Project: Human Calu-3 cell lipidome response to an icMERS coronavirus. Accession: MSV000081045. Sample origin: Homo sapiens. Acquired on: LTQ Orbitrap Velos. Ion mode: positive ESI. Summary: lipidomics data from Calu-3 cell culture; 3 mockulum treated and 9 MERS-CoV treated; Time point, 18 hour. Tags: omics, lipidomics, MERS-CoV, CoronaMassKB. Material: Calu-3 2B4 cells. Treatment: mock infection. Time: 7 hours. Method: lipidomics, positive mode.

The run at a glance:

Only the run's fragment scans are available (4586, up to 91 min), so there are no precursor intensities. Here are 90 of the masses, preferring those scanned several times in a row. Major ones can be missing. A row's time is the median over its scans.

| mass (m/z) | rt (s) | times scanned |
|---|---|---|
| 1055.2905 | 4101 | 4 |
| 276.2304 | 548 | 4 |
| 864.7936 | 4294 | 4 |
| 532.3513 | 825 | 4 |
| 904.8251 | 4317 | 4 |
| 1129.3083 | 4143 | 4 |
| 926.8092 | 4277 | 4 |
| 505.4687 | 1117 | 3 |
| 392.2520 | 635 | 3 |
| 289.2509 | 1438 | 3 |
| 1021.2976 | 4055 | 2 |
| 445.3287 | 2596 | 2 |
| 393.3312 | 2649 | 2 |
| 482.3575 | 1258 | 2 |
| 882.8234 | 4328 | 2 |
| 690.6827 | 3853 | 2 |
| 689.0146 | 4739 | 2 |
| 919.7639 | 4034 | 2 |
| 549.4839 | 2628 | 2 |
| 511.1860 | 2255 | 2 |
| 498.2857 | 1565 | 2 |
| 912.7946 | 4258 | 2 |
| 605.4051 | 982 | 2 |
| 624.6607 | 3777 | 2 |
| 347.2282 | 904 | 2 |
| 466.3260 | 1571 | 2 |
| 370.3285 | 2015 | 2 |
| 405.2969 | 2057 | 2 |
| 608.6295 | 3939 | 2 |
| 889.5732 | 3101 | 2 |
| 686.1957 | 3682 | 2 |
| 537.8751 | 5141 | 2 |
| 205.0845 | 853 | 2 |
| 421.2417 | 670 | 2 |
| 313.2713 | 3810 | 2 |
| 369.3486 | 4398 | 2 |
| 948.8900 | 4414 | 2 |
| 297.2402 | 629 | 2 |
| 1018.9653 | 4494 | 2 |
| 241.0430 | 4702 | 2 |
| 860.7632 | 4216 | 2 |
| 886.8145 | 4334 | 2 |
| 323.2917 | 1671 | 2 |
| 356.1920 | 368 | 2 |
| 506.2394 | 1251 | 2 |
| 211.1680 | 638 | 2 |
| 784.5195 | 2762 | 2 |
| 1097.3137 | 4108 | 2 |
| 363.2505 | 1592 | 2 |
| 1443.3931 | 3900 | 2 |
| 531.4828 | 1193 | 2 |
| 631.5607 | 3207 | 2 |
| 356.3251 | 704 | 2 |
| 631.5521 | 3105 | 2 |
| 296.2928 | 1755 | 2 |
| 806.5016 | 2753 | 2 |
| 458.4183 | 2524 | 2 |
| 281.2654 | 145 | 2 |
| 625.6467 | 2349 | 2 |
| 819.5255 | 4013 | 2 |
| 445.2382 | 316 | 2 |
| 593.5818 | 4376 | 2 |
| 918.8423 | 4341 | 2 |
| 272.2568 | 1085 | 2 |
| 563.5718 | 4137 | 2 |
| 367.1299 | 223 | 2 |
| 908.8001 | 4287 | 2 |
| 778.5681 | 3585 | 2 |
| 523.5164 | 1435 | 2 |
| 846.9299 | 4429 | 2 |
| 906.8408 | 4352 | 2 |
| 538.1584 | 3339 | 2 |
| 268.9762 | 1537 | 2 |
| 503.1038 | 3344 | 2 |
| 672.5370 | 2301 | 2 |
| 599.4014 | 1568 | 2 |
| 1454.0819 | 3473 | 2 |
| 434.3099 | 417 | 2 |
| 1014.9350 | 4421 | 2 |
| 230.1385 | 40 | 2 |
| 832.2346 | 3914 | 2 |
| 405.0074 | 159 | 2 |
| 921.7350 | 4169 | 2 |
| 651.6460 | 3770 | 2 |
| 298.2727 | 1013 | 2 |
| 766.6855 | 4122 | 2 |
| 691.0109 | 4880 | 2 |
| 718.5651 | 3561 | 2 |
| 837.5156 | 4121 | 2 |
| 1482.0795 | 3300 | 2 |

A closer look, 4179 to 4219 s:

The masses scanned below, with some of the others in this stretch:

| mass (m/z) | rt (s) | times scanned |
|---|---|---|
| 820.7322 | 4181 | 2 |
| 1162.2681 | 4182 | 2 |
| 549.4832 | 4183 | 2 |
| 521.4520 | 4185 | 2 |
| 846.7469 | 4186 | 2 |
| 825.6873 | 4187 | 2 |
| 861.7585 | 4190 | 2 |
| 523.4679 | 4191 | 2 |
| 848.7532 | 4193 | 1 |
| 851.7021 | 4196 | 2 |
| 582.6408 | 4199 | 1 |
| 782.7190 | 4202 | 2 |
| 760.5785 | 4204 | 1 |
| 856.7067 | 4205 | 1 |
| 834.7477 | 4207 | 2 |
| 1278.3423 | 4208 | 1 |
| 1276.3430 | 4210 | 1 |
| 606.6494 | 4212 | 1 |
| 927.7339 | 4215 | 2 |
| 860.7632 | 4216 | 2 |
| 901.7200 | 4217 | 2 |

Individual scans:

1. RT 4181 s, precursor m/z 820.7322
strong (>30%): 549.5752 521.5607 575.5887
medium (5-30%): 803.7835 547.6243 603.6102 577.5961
Ion formula C51H98NO6+; adduct and structure open. A better scan would help confirm this.

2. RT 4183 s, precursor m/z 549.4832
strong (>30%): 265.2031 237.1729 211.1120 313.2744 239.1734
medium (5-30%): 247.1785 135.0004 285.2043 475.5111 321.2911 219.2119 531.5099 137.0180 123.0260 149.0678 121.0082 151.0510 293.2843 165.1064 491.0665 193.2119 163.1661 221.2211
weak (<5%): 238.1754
Ion formula C35H65O4+; adduct and structure open. A better scan would help confirm this.

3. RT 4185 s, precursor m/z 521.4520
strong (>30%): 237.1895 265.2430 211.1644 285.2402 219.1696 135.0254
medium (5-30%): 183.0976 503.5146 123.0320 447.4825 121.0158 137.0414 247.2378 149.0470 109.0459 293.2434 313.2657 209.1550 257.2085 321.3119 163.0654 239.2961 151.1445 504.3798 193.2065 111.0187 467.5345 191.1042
Ion formula C33H61O4+; adduct and structure open. A better scan would help confirm this.

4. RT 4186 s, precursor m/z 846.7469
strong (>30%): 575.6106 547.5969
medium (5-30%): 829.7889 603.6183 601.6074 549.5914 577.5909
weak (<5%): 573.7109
C53H100NO6+; most likely C53H96O6 as [M+NH4]+. No structure assigned. Likely class: Glycerolipids. A better scan would help confirm this.
Peak formulas, by exact mass:
- 575.6106: C40H79O+
- 577.5909: C39H77O2+

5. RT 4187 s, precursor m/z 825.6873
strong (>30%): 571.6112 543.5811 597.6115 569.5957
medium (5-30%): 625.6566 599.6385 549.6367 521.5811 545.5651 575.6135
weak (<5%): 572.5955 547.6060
C51H94NaO6+; most likely C51H94O6 as [M+Na]+. No structure assigned. Likely class: Glycerolipids. A better scan would help confirm this.
Peak formulas, by exact mass:
- 545.5651: C38H73O+

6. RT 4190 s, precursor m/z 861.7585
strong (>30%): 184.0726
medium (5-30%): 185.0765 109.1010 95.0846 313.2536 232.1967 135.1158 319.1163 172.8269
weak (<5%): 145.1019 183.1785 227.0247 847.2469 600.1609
Low-mass fragments fit 135.1158 C10H15+, 109.1010 C8H13+, 95.0846 C7H11+.

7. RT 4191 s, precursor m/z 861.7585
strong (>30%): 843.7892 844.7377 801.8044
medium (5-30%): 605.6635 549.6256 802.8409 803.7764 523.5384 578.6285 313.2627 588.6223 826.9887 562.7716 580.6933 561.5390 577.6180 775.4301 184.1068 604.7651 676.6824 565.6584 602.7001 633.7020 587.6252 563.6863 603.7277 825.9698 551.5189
Tentative composition C53H101N2O6+. Another ion of the same compound would help confirm this.

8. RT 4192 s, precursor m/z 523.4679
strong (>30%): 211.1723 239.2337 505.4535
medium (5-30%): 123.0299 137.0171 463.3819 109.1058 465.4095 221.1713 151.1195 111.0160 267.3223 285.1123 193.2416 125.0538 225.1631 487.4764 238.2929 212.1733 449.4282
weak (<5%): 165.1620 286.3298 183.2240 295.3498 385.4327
Ion formula C33H63O4+; adduct and structure open. A better scan would help confirm this.

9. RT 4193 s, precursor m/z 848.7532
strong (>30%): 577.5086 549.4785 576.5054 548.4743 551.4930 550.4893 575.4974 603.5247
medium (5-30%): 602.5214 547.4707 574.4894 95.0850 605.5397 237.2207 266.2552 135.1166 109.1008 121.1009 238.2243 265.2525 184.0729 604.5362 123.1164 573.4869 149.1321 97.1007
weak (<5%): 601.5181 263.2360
Tentative composition C53H100NO6+. The selected precursor is its M+2 isotope peak.

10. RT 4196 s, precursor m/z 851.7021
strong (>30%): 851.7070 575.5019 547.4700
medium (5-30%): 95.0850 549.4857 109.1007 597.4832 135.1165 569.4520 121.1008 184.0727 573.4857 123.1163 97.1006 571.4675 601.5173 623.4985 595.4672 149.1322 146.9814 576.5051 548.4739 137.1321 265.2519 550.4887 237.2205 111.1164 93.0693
Low-mass fragments fit 149.1322 C11H17+, 137.1321 C10H17+, 135.1165 C10H15+, 123.1163 C9H15+, 121.1008 C9H13+, 111.1164 C8H15+, 109.1007 C8H13+, 97.1006 C7H13+, 95.0850 C7H11+, 93.0693 C7H9+.

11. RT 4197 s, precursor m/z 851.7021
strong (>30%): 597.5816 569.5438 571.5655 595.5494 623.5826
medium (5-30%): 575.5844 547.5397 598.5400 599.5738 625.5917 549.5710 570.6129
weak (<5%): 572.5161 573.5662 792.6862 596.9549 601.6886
Tentative composition C53H96NaO6+. A better scan would help confirm this.

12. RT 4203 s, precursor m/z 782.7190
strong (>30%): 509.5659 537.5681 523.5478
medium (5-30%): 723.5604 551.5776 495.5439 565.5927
Tentative composition C48H96NO6+.

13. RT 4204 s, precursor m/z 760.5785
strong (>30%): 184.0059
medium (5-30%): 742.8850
Tentative composition C42H83NO8P+. Likely class: Glycerophospholipids.

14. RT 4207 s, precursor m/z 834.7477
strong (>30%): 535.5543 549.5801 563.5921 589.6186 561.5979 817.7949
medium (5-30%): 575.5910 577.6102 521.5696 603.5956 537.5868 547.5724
Tentative composition C52H100NO6+. A better scan would help confirm this.

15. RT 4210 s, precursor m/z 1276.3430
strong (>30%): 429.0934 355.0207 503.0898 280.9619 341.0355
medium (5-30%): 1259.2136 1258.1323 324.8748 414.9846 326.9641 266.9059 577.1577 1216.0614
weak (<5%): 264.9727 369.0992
Likely siloxane background ion. A better scan would help confirm this.

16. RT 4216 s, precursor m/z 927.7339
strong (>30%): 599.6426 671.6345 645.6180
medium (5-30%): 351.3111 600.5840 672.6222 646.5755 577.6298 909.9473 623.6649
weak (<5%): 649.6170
Tentative composition C59H100NaO6+.
Peak formulas, by exact mass:
- 600.5840: C41H76O2+•
- 645.6180: C43H81O3+

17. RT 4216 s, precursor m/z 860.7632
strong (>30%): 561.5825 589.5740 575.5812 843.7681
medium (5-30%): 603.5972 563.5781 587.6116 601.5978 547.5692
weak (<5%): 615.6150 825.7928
Tentative composition C54H102NO6+.

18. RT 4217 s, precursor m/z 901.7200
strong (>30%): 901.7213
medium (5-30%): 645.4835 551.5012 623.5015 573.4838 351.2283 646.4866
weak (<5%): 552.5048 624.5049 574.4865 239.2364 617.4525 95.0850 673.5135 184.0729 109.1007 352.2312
Tentative composition C57H98NaO6+.
Peak formulas, by exact mass:
- 95.0850: C7H11+
- 109.1007: C8H13+
- 239.2364: C16H31O+
- 351.2283: C22H32NaO2+
- 617.4525: C39H62NaO4+
- 623.5015: C41H67O4+
- 645.4835: C41H66NaO4+
- 673.5135: C43H70NaO4+
- 901.7213: C57H98NaO6+ (precursor)

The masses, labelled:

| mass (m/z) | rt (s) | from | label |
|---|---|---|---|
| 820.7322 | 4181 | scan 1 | probably C51H98NO6+ |
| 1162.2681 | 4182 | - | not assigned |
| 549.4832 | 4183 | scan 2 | probably C35H65O4+ |
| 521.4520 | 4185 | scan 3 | probably C33H61O4+ |
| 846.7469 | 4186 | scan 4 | probably C53H96O6 [M+NH4]+ |
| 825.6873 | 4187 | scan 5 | probably C51H94O6 [M+Na]+ |
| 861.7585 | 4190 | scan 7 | tentatively C53H101N2O6+ |
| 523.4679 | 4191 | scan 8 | probably C33H63O4+ |
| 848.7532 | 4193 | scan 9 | perhaps an isotope peak of C53H100NO6+ |
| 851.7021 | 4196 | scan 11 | tentatively C53H96NaO6+ |
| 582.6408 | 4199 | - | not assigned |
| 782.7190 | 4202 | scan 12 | tentatively C48H96NO6+ |
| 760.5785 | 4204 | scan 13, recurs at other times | tentatively C42H83NO8P+ (perhaps background, or a peak's tail) |
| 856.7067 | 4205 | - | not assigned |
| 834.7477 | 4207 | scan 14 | tentatively C52H100NO6+ |
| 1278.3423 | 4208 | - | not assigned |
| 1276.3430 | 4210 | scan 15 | probably a siloxane background ion |
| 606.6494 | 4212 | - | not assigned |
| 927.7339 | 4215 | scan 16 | tentatively C59H100NaO6+ |
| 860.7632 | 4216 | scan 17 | tentatively C54H102NO6+ |
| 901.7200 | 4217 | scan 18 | tentatively C57H98NaO6+ |